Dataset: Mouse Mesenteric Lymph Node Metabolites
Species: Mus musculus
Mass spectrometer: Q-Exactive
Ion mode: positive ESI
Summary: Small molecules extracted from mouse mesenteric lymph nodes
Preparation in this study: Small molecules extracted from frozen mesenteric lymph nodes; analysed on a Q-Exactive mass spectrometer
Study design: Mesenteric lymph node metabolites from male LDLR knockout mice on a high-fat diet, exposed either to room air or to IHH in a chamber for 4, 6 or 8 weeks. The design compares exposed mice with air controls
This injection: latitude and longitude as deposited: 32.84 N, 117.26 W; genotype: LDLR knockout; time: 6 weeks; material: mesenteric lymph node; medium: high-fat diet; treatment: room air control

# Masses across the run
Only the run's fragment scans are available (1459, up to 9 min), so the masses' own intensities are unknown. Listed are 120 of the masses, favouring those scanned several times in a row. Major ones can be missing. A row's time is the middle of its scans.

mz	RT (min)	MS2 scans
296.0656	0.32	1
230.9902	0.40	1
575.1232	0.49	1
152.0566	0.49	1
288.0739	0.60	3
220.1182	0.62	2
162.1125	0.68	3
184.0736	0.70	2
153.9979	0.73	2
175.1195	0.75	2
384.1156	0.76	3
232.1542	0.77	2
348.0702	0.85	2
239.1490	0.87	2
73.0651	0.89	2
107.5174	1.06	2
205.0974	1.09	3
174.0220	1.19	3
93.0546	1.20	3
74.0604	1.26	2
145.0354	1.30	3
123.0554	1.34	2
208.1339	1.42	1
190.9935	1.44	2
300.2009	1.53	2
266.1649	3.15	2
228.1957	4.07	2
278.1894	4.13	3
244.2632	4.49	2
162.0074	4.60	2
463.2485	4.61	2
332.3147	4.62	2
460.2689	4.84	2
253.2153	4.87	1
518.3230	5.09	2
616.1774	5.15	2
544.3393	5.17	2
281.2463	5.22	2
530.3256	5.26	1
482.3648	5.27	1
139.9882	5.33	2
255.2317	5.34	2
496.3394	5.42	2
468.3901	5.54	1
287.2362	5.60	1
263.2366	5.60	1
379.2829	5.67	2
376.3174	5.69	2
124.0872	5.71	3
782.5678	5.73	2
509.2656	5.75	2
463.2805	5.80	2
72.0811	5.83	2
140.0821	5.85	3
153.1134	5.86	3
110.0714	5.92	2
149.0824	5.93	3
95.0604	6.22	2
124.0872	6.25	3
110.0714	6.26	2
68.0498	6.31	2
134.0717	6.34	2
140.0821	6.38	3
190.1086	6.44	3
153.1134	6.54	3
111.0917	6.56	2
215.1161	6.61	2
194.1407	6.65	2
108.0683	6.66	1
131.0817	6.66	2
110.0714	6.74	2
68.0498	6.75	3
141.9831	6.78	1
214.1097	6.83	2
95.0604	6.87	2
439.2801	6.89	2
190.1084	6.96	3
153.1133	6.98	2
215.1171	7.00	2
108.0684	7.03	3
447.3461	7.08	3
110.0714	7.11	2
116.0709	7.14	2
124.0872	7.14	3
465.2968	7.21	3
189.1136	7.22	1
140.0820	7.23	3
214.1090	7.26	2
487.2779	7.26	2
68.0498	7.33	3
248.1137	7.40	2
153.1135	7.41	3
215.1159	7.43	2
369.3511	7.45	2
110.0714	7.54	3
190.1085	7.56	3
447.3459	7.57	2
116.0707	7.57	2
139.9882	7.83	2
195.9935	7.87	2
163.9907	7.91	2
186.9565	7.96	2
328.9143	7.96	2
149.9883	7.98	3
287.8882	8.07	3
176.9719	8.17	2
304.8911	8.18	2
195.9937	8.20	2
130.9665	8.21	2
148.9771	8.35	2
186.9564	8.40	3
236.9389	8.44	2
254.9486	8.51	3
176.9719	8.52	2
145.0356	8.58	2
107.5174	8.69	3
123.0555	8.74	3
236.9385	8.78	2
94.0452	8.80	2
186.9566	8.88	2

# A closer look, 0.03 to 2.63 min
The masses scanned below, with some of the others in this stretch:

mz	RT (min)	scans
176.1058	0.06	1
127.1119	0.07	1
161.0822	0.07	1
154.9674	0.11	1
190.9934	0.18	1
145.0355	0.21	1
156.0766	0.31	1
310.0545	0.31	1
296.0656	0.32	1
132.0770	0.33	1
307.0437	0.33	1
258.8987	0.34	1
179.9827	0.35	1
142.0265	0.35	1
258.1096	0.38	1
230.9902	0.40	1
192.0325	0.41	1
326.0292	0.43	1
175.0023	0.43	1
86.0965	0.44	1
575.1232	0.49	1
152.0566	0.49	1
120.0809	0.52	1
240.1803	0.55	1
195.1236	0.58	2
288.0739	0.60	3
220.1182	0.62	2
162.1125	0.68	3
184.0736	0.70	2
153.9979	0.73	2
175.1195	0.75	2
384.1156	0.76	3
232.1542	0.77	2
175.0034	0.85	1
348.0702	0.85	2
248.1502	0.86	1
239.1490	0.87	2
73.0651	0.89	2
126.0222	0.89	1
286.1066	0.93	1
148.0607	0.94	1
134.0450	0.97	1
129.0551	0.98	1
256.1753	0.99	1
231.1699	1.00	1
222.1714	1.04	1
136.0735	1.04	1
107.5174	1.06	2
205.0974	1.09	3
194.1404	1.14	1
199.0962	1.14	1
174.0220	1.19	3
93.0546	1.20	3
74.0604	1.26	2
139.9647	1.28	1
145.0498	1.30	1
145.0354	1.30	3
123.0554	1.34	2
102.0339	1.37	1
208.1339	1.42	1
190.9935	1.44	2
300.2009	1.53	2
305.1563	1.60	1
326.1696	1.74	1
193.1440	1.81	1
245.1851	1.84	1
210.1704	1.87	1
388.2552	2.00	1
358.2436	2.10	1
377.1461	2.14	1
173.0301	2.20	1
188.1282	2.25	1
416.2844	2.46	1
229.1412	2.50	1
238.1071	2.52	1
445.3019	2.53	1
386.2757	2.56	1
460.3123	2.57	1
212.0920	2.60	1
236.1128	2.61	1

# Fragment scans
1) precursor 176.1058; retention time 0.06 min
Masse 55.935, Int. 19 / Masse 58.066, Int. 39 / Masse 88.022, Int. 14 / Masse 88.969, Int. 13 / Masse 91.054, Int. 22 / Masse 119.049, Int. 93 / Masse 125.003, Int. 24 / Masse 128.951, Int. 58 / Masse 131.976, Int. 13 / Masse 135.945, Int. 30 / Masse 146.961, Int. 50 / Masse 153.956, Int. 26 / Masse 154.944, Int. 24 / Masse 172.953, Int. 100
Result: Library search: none. Formula: undetermined. Low-mass fragments fit 91.054 C7H7+, 58.066 C3H8N+.

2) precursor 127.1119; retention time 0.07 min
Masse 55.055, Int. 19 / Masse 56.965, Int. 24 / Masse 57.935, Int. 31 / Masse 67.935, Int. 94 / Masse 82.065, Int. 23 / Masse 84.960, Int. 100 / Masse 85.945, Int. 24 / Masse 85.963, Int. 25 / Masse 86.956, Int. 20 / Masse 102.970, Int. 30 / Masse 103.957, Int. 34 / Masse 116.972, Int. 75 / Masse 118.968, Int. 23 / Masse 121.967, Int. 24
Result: Likely formula C8H14O ([M+H]+, ion C8H15O+). Much of the strong signal is not assigned to this ion.

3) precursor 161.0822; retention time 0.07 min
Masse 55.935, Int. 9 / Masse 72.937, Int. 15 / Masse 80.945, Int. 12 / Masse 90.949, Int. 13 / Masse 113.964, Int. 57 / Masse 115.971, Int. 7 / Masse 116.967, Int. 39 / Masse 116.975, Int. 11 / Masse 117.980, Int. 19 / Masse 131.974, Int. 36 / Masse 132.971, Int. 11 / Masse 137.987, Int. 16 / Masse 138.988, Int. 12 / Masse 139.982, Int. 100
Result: Reads as inorganic or metal-containing ion. (p = 0.80)

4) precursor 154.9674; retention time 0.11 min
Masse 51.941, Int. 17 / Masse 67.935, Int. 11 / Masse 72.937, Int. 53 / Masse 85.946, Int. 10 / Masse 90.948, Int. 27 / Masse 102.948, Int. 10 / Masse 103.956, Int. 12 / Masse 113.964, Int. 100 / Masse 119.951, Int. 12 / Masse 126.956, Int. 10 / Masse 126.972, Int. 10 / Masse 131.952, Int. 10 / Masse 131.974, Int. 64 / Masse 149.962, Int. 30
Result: Reads as inorganic or metal-containing ion. (p = 0.80)

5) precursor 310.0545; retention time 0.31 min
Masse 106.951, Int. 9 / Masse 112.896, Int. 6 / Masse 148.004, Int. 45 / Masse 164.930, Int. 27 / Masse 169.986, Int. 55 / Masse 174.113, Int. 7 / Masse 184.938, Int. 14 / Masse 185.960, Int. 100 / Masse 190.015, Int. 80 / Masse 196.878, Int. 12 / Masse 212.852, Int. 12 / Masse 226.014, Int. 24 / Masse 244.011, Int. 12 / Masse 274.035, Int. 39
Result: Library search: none. Formula: undetermined. Losses from the precursor: 2 H2O to 274.035.

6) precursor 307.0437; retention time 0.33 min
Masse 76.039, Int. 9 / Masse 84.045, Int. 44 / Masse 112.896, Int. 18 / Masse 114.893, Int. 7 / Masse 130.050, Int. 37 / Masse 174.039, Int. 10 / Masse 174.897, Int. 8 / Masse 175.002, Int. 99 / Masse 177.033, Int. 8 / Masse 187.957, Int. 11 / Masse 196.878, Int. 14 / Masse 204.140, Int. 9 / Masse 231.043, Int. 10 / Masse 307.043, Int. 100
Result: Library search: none. Formula: undetermined. Losses from the precursor: C5H8O4 to 175.002. Low-mass fragments fit 130.050 C5H8NO3+, 84.045 C4H6NO+, 76.039 C2H6NO2+.

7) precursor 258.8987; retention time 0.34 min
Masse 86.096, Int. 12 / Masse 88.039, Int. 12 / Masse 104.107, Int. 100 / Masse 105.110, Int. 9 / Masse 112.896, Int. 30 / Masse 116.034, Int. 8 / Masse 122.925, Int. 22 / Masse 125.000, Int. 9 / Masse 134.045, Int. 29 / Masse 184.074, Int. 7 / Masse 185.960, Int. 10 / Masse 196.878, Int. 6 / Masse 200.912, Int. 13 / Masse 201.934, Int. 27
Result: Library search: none. Formula: undetermined.

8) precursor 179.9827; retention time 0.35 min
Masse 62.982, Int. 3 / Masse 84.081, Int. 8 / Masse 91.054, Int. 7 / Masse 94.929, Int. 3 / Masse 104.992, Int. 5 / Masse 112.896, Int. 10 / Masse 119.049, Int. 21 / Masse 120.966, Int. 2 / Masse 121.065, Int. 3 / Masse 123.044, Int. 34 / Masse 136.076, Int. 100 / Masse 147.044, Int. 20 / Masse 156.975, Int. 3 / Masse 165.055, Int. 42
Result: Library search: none. Formula: undetermined.

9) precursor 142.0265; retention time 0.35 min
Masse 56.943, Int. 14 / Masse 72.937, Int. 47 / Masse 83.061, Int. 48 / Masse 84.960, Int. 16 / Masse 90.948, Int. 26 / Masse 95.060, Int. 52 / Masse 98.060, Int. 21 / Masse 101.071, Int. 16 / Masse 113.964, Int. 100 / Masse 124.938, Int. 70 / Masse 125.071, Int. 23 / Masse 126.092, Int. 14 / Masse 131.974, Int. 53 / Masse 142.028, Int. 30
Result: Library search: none. Formula: undetermined.

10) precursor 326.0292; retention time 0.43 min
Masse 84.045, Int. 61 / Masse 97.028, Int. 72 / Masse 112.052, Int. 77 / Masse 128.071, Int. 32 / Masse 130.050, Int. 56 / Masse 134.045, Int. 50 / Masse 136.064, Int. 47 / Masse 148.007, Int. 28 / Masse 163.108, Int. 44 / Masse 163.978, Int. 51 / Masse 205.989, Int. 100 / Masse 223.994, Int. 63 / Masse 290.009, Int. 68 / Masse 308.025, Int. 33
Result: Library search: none. Tentative formulas, best first: C8H12N3O9S+, score 0.09. Losses from the precursor: 2 H2O to 290.009, C6H10O5 to 163.978. Low-mass fragments fit 130.050 C5H8NO3+, 84.045 C4H6NO+.

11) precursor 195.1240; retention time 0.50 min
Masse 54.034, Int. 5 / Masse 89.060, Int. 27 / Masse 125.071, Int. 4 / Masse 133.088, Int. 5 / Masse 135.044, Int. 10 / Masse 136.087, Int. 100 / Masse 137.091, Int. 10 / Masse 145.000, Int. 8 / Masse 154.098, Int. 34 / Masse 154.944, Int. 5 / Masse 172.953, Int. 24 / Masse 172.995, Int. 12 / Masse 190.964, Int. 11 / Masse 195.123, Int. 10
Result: Best ion formula, uncertain: C9H15N4O+. (p = 0.54).
Peak formulas, by exact mass: 54.034 C3H4N+; 125.071 C6H9N2O+; 136.087 C7H10N3+; 154.098 C7H12N3O+; 195.123 C9H15N4O+ (precursor)

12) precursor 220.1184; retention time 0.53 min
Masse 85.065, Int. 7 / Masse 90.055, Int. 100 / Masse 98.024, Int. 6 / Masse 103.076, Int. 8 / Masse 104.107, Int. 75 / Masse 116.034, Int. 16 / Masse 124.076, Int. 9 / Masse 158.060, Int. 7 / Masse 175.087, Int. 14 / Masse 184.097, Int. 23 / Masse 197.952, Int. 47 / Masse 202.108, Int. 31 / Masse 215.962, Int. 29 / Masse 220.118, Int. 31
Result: [M+H]+ of C9H17NO5; best candidate, uncertain: pantothenic acid, CC(C)(CO)C(O)C(=O)NCCC(=O)O. (p = 0.64).
Ranked candidates for C9H17NO5 [M+H]+: pantothenic acid, CC(C)(CO)C(O)C(=O)NCCC(=O)O: 0.64; CC(C)(CO)C(O)C(=O)OCCC(N)=O: 0.09; 3-[(2,4-dihydroxy-4-methylpentanoyl)amino]propanoic acid, CC(C)(O)CC(O)C(=O)NCCC(=O)O: 0.05; CC(O)C(C)(CO)C(=O)NCCC(=O)O (in silico): 0.03; not listed: 0.19
Peak formulas, by exact mass: 85.065 C5H9O+; 90.055 C3H8NO2+; 98.024 C4H4NO2+; 103.076 C5H11O2+; 104.107 C5H14NO+; 116.034 C4H6NO3+; 124.076 C7H10NO+; 184.097 C9H14NO3+; 202.108 C9H16NO4+; 220.118 C9H18NO5+ (precursor)

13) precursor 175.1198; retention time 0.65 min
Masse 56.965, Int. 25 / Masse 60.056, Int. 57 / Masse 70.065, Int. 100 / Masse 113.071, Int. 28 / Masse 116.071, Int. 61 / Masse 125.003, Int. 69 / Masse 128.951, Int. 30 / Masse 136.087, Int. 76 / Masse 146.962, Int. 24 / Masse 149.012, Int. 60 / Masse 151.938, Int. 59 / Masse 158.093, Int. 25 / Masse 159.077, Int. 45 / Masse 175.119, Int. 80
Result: Tentatively Arginine, NC(N)=NCCCC(N)C(=O)O or a related isomer (C6H14N4O2, [M+H]+). Much of the strong signal is not assigned to this ion.

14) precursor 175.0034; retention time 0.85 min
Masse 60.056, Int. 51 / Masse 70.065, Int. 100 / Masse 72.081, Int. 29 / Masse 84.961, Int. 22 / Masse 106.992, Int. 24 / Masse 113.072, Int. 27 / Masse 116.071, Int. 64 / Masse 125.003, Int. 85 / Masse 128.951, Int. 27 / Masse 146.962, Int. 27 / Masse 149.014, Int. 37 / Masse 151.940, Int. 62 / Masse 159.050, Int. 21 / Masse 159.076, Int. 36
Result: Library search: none. Formula: undetermined.

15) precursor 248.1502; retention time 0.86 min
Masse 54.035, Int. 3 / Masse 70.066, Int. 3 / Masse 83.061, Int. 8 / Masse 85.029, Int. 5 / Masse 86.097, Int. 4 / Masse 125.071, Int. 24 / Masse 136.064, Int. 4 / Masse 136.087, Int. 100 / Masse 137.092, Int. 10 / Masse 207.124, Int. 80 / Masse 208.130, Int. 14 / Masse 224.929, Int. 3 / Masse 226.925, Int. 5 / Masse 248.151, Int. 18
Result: Ion formula C11H22NO5+; adduct and structure open. A better scan would help confirm this. (p = 0.91).
Peak formulas, by exact mass: 85.029 C4H5O2+; 86.097 C5H12N+; 136.087 C9H12O+•; 207.124 C9H19O5+; 248.151 C11H22NO5+ (precursor)

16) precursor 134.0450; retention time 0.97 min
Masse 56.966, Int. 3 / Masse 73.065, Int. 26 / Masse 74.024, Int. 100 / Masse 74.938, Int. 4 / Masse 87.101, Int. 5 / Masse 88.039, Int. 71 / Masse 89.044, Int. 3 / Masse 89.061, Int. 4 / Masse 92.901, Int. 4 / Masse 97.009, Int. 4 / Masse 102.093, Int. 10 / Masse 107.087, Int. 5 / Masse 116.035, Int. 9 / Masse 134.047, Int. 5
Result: Likely Aspartic acid, NC(CC(=O)O)C(=O)O (C4H7NO4, [M+H]+). (p = 0.79). Class: Carboxylic acids and derivatives.
Ranked candidates for C4H7NO4 [M+H]+: Aspartic acid, NC(CC(=O)O)C(=O)O: 0.79; not listed: 0.21
Peak formulas, by exact mass: 74.024 C2H4NO2+; 88.039 C3H6NO2+; 116.035 C4H6NO3+

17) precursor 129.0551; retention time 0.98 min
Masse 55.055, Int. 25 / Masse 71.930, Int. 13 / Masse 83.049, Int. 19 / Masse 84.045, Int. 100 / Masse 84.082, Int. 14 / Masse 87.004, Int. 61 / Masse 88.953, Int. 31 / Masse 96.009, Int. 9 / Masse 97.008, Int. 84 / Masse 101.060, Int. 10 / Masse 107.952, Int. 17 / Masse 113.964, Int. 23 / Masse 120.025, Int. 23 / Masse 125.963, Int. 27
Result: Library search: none. Formula: undetermined. Losses from the precursor: CH2O2 to 83.049, C2H2O3 to 55.055. Low-mass fragments fit 84.045 C4H6NO+, 55.055 C4H7+.

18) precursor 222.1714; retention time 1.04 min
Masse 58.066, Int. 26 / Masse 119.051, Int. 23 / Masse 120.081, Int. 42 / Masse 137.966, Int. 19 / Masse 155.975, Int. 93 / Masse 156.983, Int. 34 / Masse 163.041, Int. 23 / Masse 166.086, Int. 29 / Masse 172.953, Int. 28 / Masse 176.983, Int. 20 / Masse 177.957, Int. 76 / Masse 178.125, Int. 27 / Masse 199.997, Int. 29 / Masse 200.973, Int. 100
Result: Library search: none. Formula: undetermined. Low-mass fragments fit 58.066 C3H8N+.

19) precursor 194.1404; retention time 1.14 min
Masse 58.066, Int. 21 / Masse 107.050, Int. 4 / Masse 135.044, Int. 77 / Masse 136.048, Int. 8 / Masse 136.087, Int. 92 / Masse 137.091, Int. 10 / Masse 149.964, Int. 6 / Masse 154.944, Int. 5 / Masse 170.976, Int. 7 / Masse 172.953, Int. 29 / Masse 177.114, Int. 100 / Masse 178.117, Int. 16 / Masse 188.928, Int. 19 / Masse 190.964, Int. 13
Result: Likely formula C9H15N5 ([M+H]+, ion C9H16N5+). (p = 0.88).
Peak formulas, by exact mass: 58.066 C3H8N+; 136.087 C7H10N3+

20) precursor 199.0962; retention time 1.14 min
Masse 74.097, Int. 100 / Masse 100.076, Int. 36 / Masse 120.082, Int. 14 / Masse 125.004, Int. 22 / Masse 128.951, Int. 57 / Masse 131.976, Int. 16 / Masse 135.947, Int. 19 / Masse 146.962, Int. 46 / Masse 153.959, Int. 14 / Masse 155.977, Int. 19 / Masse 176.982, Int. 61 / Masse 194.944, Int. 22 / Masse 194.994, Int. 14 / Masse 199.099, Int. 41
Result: Best ion formula, uncertain: C9H12N4Na+. This ion alone may not settle the call. Much of the strong signal is not assigned to this ion.

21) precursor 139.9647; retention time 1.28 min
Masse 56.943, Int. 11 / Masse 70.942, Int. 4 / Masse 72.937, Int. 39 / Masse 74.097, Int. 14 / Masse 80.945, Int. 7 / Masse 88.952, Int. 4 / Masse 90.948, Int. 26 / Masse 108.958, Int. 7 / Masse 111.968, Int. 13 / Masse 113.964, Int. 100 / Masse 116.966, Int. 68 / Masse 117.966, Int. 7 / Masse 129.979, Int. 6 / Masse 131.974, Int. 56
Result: Reads as inorganic or metal-containing ion. (p = 0.80)

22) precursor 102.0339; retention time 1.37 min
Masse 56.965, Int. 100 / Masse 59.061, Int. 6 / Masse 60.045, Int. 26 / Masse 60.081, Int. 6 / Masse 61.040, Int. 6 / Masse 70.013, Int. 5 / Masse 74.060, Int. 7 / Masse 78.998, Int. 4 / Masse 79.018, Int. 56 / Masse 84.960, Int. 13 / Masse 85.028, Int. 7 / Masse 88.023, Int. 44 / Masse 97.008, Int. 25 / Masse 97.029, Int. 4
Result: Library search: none. Formula: undetermined.

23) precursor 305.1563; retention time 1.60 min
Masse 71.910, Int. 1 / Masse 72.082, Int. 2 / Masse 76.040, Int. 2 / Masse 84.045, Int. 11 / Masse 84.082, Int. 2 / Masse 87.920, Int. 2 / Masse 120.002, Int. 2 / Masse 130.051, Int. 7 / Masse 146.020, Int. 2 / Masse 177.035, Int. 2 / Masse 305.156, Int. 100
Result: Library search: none. Formula: undetermined. Low-mass fragments fit 84.082 C5H10N+, 84.045 C4H6NO+, 76.040 C2H6NO2+, 72.082 C4H10N+.

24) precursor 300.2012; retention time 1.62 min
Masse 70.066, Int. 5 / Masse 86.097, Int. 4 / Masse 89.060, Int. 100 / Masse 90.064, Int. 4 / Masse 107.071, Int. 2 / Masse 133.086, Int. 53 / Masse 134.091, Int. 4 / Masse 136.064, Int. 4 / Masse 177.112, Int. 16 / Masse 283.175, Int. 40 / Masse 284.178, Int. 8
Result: [M+NH4]+ of C12H26O7: Hexaethylene glycol, OCCOCCOCCOCCOCCOCCO. (p = 0.93). Class: Organooxygen compounds.
Ranked candidates for C12H26O7 [M+NH4]+: Hexaethylene glycol, OCCOCCOCCOCCOCCOCCO: 0.93; not listed: 0.07
Peak formulas, by exact mass: 89.060 C4H9O2+ (*CCOCCO); 133.086 C6H13O3+ (*CCOCCOCCO); 283.175 C12H27O7+

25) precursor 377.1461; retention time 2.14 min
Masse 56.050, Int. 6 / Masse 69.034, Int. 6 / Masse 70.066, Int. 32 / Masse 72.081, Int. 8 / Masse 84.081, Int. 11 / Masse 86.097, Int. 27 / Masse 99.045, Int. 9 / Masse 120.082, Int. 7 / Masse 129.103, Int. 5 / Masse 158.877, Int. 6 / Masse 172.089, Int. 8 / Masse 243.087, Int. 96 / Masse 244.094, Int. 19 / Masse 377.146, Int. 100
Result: Likely Riboflavin, Cc1cc2nc3c(=O)[nH]c(=O)nc-3n(CC(O)C(O)C(O)CO)c2cc1C (C17H20N4O6, [M+H]+). (p = 0.85).
Ranked candidates for C17H20N4O6 [M+H]+: Riboflavin, Cc1cc2nc3c(=O)[nH]c(=O)nc-3n(CC(O)C(O)C(O)CO)c2cc1C: 0.85; not listed: 0.15
Peak formulas, by exact mass: 56.050 C3H6N+; 69.034 C4H5O+; 70.066 C4H8N+; 72.081 C4H10N+; 84.081 C5H10N+; 86.097 C5H12N+; 99.045 C5H7O2+; 120.082 C8H10N+; 129.103 C6H13N2O+; 244.094 C9H14N3O5+; 377.146 C17H21N4O6+ (precursor)

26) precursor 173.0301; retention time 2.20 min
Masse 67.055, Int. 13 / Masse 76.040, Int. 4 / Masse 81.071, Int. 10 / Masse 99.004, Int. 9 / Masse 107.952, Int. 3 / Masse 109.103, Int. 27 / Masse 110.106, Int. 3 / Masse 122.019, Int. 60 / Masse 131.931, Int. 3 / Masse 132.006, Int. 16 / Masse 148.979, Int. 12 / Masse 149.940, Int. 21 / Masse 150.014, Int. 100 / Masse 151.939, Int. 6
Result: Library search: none. Formula: undetermined.

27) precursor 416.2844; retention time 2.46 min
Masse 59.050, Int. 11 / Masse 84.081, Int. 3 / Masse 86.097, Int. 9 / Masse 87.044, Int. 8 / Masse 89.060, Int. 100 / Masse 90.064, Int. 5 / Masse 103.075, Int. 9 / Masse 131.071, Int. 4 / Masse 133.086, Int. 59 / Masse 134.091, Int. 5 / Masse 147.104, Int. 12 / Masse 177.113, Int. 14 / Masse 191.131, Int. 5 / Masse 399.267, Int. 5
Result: Likely formula C18H38O9 ([M+NH4]+, ion C18H42NO9+). (p = 0.99). Class: Organooxygen compounds.
Ranked candidates for C18H38O9 [M+NH4]+: CC(O)COC(C)COCCOCCOCCOCCOCCOCCO (in silico): 0.13; COCCOCCOCCOCCOCCOCCOCCOCCCO: 0.05; COCCOCCOCCOCCOCCOCCOCCOCCOC: 0.05; CC(CO)OCC(C)OCCOCCOCCOCCOCCOCCO (in silico): 0.03; not listed: 0.74
Peak formulas, by exact mass: 59.050 C3H7O+; 87.044 C4H7O2+; 89.060 C4H9O2+; 103.075 C5H11O2+; 133.086 C6H13O3+; 177.113 C8H17O4+

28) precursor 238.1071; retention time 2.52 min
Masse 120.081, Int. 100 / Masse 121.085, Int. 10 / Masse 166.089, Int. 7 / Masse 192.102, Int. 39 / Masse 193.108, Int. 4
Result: [M+H]+ of C12H15NO4; best candidate, uncertain: N-lactoyl-phenylalanine, CC(O)C(=O)NC(Cc1ccccc1)C(=O)O. (p = 0.60).
Ranked candidates for C12H15NO4 [M+H]+: N-lactoyl-phenylalanine, CC(O)C(=O)NC(Cc1ccccc1)C(=O)O: 0.60; 3-hydroxypropionyl phenylalanine, O=C(CCO)NC(Cc1ccccc1)C(=O)O: 0.07; not listed: 0.33
Peak formulas, by exact mass: 120.081 C8H10N+; 192.102 C11H14NO2+

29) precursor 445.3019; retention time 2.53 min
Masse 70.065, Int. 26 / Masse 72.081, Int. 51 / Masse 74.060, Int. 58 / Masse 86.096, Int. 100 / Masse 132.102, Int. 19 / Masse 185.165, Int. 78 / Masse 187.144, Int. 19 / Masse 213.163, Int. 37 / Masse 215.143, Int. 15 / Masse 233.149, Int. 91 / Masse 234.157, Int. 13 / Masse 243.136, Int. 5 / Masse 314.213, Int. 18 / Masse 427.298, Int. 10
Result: Likely formula C21H40N4O6 ([M+H]+, ion C21H41N4O6+). (p = 0.99).
Peak formulas, by exact mass: 70.065 C4H8N+; 72.081 C4H10N+; 74.060 C3H8NO+; 86.096 C5H12N+; 132.102 C6H14NO2+; 185.165 C10H21N2O+; 187.144 C9H19N2O2+; 213.163 C16H21+; 215.143 C15H19O+; 233.149 C10H21N2O4+; 314.213 C20H28NO2+

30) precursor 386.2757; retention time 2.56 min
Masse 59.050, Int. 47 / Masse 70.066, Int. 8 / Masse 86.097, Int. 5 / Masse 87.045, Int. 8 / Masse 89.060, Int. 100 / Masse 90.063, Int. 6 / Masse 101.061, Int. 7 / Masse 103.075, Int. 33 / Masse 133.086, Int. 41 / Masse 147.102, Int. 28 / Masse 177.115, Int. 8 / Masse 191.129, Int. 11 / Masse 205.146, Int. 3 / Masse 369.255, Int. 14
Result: Likely formula C17H36O8 ([M+NH4]+, ion C17H40NO8+). (p = 0.99). Class: Organooxygen compounds.
Peak formulas, by exact mass: 59.050 C3H7O+; 87.045 C4H7O2+; 89.060 C4H9O2+; 101.061 C5H9O2+; 103.075 C5H11O2+; 133.086 C6H13O3+; 147.102 C7H15O3+; 191.129 C9H19O4+

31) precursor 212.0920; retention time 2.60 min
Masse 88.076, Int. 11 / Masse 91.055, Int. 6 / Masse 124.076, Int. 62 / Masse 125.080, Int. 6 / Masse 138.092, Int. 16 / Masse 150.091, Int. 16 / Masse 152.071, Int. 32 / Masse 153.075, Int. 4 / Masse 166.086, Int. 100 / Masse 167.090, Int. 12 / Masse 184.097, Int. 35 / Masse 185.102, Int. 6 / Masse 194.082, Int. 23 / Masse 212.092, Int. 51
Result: Likely formula C10H13NO4 ([M+H]+, ion C10H14NO4+). (p = 0.86).
Peak formulas, by exact mass: 88.076 C4H10NO+; 91.055 C7H7+; 124.076 C7H10NO+; 138.092 C8H12NO+; 150.091 C9H12NO+; 152.071 C8H10NO2+; 166.086 C9H12NO2+; 184.097 C9H14NO3+; 194.082 C10H12NO3+; 212.092 C10H14NO4+ (precursor)

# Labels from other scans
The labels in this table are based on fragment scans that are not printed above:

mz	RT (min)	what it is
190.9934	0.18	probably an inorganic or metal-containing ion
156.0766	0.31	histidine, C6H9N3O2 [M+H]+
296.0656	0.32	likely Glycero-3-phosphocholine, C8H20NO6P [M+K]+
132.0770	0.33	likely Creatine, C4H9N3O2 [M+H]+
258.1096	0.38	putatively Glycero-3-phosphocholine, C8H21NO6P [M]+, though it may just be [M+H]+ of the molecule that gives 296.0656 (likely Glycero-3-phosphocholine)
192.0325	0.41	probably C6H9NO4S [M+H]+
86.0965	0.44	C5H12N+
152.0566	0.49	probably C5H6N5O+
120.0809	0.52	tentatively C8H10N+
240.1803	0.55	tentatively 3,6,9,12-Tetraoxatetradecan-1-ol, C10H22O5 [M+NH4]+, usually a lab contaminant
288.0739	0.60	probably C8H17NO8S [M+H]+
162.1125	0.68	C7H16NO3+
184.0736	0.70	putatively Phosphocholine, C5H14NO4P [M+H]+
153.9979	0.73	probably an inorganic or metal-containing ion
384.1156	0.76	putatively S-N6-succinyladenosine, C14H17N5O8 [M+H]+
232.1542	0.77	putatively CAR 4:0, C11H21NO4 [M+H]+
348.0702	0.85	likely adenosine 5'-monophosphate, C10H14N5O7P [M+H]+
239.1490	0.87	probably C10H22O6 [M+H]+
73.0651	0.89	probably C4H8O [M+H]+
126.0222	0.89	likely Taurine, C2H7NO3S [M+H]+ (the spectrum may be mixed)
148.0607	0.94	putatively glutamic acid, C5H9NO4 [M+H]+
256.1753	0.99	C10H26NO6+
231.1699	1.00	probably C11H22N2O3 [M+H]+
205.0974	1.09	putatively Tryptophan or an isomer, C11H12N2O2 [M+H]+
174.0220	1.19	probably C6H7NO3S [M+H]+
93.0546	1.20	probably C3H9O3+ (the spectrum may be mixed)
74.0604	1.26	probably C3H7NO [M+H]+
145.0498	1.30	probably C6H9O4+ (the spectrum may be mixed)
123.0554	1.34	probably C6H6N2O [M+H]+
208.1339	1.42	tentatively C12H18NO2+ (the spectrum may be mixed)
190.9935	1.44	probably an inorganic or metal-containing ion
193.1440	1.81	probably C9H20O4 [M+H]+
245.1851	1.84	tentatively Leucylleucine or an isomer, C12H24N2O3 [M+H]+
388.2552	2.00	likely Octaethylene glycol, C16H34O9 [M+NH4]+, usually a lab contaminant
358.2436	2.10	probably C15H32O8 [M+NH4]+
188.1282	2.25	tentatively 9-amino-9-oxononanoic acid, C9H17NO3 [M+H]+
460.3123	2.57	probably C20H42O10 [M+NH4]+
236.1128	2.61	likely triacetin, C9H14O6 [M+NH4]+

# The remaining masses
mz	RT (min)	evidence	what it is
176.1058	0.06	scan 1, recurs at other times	unassigned (perhaps background, or a peak's tail)
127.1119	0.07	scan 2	probably C8H14O [M+H]+ (the spectrum may be mixed)
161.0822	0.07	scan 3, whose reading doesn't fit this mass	unassigned
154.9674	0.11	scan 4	probably an inorganic or metal-containing ion
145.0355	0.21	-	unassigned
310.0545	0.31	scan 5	unassigned
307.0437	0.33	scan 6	unassigned
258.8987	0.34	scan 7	unassigned
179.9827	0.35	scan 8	unassigned
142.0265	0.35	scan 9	unassigned
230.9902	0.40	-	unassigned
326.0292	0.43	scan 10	unassigned
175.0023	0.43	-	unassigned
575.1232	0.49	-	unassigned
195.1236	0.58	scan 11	tentatively C9H15N4O+
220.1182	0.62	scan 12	tentatively pantothenic acid, C9H17NO5 [M+H]+
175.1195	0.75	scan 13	tentatively Arginine or an isomer, C6H14N4O2 [M+H]+ (the spectrum may be mixed)
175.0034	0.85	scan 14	unassigned
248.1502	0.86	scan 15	probably C11H22NO5+
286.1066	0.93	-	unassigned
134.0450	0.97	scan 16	likely Aspartic acid, C4H7NO4 [M+H]+
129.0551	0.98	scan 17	unassigned
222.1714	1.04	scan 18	unassigned
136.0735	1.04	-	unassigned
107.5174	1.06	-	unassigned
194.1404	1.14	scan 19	probably C9H15N5 [M+H]+
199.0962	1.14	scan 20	tentatively C9H12N4Na+ (the spectrum may be mixed)
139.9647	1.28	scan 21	probably an inorganic or metal-containing ion
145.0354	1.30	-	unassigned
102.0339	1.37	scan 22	unassigned
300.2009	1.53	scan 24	Hexaethylene glycol, C12H26O7 [M+NH4]+, usually a lab contaminant
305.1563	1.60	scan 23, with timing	probably [M+Na]+ of the molecule that gives 300.2009 (Hexaethylene glycol), usually a lab contaminant
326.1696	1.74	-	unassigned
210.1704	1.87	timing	probably [M+NH4]+ of the molecule that gives 193.1440 (C9H20O4)
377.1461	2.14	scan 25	likely Riboflavin, C17H20N4O6 [M+H]+
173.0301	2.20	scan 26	unassigned
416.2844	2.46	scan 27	probably C18H38O9 [M+NH4]+
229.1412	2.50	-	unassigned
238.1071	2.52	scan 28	tentatively N-lactoyl-phenylalanine, C12H15NO4 [M+H]+
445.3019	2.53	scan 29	probably C21H40N4O6 [M+H]+
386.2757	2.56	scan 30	probably C17H36O8 [M+NH4]+
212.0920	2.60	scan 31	probably C10H13NO4 [M+H]+

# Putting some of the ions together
- At 1.53 min, 2 masses probably come from one molecule, Hexaethylene glycol (C12H26O7), usually a lab contaminant: 300.2009 [M+NH4]+ and 305.1563 [M+Na]+.
- At 1.81 min, 2 masses probably come from one molecule, C9H20O4: 193.1440 [M+H]+ and 210.1704 [M+NH4]+.